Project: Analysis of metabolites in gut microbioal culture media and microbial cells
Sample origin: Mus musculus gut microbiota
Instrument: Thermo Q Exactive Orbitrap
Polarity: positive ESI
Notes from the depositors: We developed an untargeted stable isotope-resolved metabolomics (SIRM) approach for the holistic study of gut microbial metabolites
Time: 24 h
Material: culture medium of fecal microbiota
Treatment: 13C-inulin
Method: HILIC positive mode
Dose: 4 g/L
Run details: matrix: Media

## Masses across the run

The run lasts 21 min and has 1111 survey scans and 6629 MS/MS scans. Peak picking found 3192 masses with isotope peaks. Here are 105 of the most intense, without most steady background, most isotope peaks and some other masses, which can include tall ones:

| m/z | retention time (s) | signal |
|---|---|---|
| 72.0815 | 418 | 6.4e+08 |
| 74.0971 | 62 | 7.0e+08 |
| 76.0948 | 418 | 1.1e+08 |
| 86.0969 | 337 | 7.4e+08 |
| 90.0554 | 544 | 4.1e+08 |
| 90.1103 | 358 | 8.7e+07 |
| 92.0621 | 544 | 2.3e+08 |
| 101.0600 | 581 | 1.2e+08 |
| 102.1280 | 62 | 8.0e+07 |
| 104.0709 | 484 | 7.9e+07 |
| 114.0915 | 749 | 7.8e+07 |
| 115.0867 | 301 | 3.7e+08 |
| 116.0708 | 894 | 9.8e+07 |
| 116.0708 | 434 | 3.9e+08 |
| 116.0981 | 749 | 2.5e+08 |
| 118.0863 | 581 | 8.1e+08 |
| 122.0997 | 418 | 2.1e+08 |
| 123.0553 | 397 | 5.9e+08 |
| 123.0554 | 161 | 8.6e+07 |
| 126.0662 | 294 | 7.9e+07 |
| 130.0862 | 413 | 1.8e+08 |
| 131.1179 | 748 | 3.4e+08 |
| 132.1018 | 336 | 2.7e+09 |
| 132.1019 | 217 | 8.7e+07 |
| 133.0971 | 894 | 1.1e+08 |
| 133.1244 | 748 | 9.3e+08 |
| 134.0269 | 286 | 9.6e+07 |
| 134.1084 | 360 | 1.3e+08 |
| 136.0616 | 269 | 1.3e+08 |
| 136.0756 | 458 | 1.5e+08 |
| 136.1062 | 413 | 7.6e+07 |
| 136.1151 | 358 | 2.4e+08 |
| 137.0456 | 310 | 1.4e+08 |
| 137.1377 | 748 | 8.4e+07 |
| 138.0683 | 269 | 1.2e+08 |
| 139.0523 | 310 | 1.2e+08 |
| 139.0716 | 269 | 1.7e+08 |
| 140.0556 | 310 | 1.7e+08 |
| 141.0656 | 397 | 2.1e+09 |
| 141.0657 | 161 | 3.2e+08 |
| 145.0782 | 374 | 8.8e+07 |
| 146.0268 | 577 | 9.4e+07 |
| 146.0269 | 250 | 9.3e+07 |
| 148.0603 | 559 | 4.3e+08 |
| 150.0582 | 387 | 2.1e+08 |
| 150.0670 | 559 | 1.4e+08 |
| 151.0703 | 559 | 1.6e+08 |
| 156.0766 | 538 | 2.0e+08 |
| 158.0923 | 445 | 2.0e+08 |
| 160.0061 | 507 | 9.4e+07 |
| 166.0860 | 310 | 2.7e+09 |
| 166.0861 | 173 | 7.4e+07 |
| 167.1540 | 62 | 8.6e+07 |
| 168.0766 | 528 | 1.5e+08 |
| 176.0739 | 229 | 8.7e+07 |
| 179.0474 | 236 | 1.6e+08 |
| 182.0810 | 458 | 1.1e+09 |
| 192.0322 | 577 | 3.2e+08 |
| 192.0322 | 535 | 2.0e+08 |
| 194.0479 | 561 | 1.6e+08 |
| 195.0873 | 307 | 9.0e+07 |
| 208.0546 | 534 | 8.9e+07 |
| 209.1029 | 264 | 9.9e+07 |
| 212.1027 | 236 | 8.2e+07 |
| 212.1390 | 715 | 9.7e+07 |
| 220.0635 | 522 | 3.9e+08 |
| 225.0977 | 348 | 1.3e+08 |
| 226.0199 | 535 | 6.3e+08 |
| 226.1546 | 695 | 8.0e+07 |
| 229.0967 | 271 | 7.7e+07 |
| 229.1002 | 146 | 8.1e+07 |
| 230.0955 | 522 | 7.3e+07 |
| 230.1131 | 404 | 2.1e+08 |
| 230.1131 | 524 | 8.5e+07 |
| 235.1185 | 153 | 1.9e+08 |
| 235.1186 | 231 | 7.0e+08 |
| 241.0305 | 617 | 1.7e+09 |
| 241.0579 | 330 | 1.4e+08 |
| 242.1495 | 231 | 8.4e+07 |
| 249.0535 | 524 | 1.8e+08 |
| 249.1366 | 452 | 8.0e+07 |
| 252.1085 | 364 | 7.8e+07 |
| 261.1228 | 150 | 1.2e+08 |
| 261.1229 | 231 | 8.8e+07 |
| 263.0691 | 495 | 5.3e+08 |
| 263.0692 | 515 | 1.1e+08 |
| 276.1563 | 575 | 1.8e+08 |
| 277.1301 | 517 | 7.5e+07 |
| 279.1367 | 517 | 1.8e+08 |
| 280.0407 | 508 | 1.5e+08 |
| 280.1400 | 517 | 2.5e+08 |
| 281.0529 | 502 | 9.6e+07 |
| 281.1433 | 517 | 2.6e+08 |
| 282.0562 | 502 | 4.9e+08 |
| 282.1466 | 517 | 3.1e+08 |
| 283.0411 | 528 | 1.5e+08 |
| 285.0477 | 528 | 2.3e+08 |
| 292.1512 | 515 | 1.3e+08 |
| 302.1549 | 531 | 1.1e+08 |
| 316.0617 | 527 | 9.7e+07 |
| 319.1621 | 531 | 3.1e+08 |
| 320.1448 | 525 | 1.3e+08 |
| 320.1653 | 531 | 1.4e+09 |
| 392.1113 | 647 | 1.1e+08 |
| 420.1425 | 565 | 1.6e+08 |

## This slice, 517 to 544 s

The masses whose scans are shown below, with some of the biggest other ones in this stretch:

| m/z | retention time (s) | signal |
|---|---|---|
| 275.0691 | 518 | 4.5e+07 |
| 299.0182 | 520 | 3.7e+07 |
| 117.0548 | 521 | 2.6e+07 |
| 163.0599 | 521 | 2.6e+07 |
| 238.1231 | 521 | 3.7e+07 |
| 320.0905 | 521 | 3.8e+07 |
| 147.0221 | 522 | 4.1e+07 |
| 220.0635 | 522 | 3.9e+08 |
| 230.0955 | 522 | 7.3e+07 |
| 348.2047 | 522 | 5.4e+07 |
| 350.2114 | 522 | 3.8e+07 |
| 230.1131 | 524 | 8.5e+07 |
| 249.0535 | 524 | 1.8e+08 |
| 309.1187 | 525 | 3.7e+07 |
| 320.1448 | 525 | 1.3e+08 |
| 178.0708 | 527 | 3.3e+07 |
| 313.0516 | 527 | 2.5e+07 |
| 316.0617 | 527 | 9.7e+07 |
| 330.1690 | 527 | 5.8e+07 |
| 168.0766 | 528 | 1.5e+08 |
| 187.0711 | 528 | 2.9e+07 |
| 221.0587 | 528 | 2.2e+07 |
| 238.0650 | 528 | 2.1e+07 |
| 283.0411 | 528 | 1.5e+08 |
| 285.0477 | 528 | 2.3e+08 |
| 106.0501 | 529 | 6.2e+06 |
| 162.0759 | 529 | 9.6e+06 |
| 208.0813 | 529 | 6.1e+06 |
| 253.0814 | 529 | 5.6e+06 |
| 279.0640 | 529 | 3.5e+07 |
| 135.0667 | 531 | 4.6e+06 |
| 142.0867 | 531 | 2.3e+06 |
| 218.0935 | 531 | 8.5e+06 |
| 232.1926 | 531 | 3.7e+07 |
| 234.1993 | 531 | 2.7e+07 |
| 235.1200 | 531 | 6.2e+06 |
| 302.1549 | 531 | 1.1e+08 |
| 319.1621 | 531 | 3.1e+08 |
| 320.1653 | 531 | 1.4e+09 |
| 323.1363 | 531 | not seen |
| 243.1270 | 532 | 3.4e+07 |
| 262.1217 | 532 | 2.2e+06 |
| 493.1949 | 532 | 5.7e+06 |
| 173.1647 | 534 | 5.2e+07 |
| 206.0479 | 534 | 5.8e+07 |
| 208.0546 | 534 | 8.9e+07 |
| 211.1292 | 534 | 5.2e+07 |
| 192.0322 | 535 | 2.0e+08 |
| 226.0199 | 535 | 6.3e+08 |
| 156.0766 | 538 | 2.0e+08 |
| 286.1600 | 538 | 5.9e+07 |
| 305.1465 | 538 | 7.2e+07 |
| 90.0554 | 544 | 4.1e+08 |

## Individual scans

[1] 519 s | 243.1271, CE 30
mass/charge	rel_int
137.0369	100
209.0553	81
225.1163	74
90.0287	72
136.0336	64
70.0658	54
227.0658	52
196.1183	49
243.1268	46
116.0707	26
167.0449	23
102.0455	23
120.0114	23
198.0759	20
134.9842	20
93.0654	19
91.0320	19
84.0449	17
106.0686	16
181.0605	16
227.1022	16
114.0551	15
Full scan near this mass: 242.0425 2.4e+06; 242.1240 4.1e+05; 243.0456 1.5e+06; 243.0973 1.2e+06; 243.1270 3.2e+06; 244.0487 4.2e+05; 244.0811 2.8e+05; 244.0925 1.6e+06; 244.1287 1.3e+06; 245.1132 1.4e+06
Mass differences fit H2O to 225.1163. By mass alone: 84.0449 C4H6NO+, 70.0658 C4H8N+. Formula: undetermined. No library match.

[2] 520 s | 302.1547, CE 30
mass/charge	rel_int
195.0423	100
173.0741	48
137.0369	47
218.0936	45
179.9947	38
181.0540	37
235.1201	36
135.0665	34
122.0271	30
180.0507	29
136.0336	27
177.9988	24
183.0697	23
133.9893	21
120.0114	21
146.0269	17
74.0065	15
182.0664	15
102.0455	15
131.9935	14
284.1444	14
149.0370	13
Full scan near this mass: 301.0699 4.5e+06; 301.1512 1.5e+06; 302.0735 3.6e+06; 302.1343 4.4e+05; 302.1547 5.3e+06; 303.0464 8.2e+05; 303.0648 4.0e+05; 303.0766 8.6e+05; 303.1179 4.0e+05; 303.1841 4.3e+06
Mass differences fit H2O to 284.1444. Formula: undetermined. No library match.

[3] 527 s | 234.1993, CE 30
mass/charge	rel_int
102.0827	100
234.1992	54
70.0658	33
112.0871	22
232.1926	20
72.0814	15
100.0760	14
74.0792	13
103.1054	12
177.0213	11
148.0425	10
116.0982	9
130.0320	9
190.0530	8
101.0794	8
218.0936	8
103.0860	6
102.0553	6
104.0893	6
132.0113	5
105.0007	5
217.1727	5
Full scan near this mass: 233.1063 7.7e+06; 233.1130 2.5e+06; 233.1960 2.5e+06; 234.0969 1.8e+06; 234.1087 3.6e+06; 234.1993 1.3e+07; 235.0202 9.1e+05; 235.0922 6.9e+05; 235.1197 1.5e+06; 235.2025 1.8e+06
By mass alone: 72.0814 C4H10N+. Formula: undetermined. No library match.

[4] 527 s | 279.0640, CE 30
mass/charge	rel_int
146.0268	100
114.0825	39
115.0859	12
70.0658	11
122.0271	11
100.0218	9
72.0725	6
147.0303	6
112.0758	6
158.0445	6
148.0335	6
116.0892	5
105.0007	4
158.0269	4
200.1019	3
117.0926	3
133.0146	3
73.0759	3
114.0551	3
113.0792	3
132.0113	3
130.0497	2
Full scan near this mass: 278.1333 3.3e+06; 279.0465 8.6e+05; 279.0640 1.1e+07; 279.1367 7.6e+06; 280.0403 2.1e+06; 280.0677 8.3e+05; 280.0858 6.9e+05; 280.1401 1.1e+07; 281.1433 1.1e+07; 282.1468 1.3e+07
By mass alone: 112.0758 C6H10NO+, 70.0658 C4H8N+. Formula: undetermined. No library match.

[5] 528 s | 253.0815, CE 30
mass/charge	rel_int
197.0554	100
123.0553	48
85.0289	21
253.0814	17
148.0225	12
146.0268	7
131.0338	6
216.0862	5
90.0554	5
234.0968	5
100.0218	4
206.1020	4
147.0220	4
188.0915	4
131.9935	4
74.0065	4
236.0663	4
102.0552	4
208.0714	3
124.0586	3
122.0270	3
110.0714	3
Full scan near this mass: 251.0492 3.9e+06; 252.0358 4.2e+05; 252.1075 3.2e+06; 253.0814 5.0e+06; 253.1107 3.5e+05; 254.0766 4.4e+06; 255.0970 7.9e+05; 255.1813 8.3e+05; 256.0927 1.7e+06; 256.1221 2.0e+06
By mass alone: 123.0553 C6H7N2O+, 85.0289 C4H5O2+. Formula: undetermined. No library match.

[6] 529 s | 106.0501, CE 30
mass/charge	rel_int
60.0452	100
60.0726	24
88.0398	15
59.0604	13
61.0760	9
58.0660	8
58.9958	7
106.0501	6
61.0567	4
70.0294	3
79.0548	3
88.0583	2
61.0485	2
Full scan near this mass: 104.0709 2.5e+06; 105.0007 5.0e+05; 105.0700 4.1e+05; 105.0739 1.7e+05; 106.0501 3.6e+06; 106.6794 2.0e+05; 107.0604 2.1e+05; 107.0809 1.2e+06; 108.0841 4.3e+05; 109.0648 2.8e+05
[M+H]+ of C3H7NO3, probably SERINE, NC(CO)C(=O)O. Likely class: Carboxylic acids and derivatives. A better scan would help confirm this.
Candidates for C3H7NO3 [M+H]+, with the chance of each: SERINE, NC(CO)C(=O)O: 0.73; not listed: 0.27
Fragment ions: 106.0501 C3H8NO3+ (precursor); 88.0398 C3H6NO2+ (H2O lost); 60.0452 C2H6NO+ (CH2O2 lost)

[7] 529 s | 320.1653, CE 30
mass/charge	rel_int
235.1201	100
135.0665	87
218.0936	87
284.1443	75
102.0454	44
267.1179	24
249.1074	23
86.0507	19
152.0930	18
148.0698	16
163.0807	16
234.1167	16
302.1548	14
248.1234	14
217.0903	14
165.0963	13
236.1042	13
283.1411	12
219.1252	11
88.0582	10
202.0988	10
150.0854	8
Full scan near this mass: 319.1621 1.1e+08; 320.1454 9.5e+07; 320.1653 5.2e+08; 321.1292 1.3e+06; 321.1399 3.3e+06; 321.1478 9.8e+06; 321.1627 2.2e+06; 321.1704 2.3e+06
Mass differences fit H2O to 302.1548, 2 H2O to 284.1443. By mass alone: 152.0930 C6H10N5+, 135.0665 C6H7N4+. Formula: undetermined. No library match.

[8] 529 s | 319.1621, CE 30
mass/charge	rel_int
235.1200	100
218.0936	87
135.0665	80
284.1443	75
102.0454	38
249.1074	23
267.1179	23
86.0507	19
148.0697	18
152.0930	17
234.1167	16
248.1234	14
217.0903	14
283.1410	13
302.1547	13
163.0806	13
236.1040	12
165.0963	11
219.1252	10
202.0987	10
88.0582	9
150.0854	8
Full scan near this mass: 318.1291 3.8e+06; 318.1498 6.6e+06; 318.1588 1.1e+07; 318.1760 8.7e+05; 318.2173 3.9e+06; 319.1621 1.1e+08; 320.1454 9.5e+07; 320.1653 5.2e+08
Mass differences fit 2 H2O to 283.1410. By mass alone: 152.0930 C6H10N5+, 135.0665 C6H7N4+. Formula: undetermined. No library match.

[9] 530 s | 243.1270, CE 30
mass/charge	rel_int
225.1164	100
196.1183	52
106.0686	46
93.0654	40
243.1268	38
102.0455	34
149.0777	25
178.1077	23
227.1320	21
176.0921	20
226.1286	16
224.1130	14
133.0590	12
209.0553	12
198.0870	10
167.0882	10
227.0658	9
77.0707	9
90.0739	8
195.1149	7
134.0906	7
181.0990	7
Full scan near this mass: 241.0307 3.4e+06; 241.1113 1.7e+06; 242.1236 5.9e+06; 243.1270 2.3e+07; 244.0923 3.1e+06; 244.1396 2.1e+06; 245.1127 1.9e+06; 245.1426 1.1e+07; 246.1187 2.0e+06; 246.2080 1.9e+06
Mass differences fit H2O to 225.1164. By mass alone: 77.0707 C2H9N2O+. Formula: undetermined. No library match.

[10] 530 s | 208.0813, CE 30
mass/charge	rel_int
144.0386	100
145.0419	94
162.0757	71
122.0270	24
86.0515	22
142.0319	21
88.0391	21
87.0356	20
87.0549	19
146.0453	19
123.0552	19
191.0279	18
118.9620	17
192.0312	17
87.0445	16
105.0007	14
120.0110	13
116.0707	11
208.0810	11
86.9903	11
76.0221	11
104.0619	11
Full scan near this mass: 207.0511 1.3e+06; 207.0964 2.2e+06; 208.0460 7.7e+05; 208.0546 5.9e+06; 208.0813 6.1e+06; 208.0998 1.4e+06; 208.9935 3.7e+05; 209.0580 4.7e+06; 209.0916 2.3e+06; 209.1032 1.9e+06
Likely formula C7H13NO6 ([M+H]+, ion C7H14NO6+). Much of the strong signal is not assigned to this ion. The spectrum may be mixed.

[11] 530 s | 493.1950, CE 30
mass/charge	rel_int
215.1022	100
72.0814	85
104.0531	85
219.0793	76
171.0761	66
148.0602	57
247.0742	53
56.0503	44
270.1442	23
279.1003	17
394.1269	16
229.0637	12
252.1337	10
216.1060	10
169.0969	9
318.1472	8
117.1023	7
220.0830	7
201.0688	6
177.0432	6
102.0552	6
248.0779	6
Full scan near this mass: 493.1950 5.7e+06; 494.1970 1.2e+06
Likely formula C19H32N4O9S ([M+H]+, ion C19H33N4O9S+). Likely class: Polypeptides.
Candidates for C19H32N4O9S [M+H]+, with the chance of each: CSCCC(NC(=O)C(CC(=O)O)NC(=O)C(N)C(C)C)C(=O)NC(CCC(=O)O)C(=O)O (in silico): 0.16; not listed: 0.84
Fragment ions: 394.1269 C14H24N3O8S+ (C5H9NO lost); 318.1472 C13H24N3O4S+; 279.1003 C10H19N2O5S+; 252.1337 C12H18N3O3+; 215.1022 C9H15N2O4+; 201.0688 C8H13N2O2S+; 171.0761 C7H11N2O3+; 169.0969 C8H13N2O2+; 148.0602 C5H10NO4+; 117.1023 C5H13N2O+; 104.0531 C4H10NS+; 102.0552 C4H8NO2+; 72.0814 C4H10N+; 56.0503 C3H6N+

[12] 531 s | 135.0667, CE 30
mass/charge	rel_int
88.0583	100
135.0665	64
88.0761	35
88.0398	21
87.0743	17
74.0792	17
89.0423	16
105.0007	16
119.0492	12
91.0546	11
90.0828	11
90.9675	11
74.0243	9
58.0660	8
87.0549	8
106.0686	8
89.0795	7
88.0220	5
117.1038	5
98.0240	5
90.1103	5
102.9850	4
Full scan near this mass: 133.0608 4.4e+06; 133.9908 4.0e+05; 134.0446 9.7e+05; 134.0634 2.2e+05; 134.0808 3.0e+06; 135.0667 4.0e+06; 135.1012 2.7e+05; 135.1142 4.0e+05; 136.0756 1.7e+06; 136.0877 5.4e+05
By mass alone: 91.0546 C7H7+. Formula: undetermined. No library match.

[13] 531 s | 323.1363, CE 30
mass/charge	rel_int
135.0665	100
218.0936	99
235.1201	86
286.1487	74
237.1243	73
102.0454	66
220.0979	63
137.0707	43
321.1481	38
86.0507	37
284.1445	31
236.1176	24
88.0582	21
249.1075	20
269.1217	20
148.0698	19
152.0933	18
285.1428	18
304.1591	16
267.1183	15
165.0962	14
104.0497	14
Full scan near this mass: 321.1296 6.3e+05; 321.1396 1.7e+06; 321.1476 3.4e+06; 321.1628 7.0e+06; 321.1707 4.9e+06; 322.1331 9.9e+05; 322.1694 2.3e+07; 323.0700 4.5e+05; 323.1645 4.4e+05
By mass alone: 152.0933 C6H10N5+, 137.0707 C7H9N2O+, 135.0665 C6H7N4+, 104.0497 C7H6N+. Formula: undetermined. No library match.

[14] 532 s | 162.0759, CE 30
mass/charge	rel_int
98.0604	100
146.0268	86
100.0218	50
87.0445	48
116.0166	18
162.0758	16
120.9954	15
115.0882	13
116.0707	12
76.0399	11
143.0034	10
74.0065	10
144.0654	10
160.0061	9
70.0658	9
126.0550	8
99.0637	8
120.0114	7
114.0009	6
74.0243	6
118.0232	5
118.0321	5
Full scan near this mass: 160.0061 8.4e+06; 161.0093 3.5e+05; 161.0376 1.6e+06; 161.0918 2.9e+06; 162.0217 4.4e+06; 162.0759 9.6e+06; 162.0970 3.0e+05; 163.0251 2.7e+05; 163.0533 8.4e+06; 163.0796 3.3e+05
Likely formula C6H11NO4 ([M+H]+, ion C6H12NO4+).

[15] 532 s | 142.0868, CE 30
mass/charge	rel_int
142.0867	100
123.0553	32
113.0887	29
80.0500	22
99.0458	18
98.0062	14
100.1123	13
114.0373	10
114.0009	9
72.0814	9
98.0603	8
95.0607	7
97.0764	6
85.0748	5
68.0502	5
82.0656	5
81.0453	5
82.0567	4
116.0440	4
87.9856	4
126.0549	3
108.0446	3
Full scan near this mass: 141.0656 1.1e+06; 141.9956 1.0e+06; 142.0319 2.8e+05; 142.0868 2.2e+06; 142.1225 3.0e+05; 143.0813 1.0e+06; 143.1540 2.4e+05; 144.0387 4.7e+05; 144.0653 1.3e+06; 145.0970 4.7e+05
Ion formula probably C7H12NO2+.

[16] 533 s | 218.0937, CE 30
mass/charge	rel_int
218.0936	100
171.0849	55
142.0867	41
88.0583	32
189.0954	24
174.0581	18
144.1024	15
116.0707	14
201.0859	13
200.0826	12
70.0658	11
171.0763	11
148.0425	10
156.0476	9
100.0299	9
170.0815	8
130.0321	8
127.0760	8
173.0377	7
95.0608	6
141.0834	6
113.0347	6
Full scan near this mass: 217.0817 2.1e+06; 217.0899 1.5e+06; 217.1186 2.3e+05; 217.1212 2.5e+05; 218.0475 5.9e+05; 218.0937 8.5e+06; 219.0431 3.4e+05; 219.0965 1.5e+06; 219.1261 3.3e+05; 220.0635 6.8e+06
Mass differences fit H2O to 200.0826. By mass alone: 144.1024 C7H14NO2+, 142.0867 C7H12NO2+, 127.0760 C7H11O2+, 116.0707 C5H10NO2+, 113.0347 C4H5N2O2+, 95.0608 C5H7N2+, 70.0658 C4H8N+. Formula: undetermined. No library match.

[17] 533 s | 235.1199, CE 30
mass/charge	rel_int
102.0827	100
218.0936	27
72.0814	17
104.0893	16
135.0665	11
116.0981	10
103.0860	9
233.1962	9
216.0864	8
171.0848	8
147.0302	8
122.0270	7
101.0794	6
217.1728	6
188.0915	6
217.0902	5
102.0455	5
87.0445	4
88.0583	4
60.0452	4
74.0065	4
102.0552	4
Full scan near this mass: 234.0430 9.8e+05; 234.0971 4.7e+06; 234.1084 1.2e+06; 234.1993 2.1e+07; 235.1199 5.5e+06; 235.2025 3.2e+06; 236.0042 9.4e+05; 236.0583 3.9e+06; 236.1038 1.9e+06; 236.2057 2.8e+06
Mass differences fit NH3 to 218.0936. By mass alone: 135.0665 C6H7N4+, 72.0814 C4H10N+. Formula: undetermined. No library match.

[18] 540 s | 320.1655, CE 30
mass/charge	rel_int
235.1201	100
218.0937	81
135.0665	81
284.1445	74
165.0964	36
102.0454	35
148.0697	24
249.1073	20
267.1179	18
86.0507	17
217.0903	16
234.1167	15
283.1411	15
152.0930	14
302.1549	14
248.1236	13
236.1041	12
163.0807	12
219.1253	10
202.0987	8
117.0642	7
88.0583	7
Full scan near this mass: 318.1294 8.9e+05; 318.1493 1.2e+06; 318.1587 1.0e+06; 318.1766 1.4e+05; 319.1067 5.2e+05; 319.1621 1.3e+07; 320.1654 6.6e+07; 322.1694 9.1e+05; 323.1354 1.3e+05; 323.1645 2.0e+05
Mass differences fit H2O to 302.1549, 2 H2O to 284.1445. By mass alone: 152.0930 C6H10N5+, 135.0665 C6H7N4+. Formula: undetermined. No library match.

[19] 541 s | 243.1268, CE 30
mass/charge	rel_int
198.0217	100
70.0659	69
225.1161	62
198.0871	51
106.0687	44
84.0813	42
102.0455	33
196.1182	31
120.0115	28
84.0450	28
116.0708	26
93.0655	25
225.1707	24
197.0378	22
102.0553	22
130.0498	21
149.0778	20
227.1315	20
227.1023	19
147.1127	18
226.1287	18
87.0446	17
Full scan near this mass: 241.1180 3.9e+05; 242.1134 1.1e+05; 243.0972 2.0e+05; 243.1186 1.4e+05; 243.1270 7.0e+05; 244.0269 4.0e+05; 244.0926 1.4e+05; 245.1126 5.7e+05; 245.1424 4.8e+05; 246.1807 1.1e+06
Mass differences fit H2O to 225.1161. By mass alone: 84.0813 C5H10N+, 84.0450 C4H6NO+. Formula: undetermined. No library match.

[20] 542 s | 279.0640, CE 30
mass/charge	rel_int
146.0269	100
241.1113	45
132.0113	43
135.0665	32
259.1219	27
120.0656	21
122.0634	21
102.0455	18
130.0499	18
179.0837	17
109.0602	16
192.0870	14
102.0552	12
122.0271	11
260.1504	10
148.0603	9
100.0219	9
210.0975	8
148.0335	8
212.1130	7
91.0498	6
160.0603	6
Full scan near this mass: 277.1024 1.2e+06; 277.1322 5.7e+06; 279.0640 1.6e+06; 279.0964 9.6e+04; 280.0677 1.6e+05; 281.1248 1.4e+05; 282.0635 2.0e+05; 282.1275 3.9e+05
Likely formula C9H14N2O6S ([M+H]+, ion C9H15N2O6S+). Likely class: Carboxylic acids and derivatives. A better scan would help confirm this.
Fragment ions: 192.0870 C7H14NO5+ (C2HNOS lost); 160.0603 C6H10NO4+; 148.0603 C5H10NO4+; 146.0269 C5H8NO2S+; 132.0113 C4H6NO2S+; 130.0499 C5H8NO3+; 122.0634 C4H12NOS+; 122.0271 C3H8NO2S+; 120.0656 C4H10NO3+; 109.0602 C2H9N2O3+; 102.0552 C4H8NO2+; 102.0455 C8H6+•; 100.0219 C4H6NS+; 91.0498 C2H7N2O2+

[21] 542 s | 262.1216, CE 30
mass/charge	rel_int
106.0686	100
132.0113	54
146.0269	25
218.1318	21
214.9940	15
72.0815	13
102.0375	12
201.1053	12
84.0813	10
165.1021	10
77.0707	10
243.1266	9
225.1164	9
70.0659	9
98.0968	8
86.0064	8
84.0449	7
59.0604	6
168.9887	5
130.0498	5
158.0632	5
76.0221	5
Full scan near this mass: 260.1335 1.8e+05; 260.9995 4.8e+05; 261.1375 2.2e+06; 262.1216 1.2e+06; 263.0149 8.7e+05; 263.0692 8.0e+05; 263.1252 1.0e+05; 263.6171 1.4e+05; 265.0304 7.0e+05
Mass differences fit CO2 to 218.1318. By mass alone: 130.0498 C5H8NO3+, 98.0968 C6H12N+, 84.0813 C5H10N+, 84.0449 C4H6NO+, 77.0707 C2H9N2O+, 72.0815 C4H10N+, 59.0604 C2H7N2+. Ranked ion formulas (unconfirmed): C10H20N3O3S+ 0.44. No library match.

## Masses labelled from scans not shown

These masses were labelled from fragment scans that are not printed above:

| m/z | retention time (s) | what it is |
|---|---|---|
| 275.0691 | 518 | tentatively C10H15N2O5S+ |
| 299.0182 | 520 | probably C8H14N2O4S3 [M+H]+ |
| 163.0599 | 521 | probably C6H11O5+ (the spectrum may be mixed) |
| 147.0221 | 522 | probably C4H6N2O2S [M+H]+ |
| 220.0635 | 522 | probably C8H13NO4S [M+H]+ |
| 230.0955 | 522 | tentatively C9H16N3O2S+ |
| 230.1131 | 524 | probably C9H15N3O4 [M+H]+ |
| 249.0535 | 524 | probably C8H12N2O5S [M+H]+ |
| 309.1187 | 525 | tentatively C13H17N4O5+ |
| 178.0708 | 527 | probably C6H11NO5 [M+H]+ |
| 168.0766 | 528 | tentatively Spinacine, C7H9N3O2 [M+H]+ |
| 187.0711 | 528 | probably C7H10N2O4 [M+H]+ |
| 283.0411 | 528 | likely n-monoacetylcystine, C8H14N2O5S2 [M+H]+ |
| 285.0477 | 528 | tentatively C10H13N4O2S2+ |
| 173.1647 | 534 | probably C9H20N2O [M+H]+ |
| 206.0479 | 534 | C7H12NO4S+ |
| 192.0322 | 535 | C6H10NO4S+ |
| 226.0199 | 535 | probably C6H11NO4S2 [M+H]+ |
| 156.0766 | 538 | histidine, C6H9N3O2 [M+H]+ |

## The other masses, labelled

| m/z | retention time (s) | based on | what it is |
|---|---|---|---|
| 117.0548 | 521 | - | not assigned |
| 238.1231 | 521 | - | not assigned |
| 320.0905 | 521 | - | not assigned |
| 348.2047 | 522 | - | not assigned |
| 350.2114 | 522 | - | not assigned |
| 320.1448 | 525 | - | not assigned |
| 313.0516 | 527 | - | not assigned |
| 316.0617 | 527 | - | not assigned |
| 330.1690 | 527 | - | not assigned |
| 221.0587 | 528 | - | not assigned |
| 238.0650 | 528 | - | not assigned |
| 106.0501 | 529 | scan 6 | likely SERINE, C3H7NO3 [M+H]+ |
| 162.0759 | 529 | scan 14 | probably C6H11NO4 [M+H]+ |
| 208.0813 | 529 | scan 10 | probably C7H13NO6 [M+H]+ (the spectrum may be mixed) |
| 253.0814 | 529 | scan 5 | not assigned |
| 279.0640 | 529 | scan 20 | probably C9H14N2O6S [M+H]+ |
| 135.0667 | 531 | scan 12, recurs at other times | not assigned (perhaps background, or a peak's tail) |
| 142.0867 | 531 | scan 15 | tentatively C7H12NO2+ |
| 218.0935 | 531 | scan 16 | not assigned |
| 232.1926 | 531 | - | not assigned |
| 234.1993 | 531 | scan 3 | not assigned |
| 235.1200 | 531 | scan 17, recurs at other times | not assigned (perhaps background, or a peak's tail) |
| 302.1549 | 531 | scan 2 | not assigned |
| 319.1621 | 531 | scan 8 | not assigned |
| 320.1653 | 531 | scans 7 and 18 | not assigned |
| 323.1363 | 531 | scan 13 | not assigned |
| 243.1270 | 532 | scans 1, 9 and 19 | not assigned |
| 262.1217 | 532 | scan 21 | not assigned |
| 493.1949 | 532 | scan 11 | probably C19H32N4O9S [M+H]+ |
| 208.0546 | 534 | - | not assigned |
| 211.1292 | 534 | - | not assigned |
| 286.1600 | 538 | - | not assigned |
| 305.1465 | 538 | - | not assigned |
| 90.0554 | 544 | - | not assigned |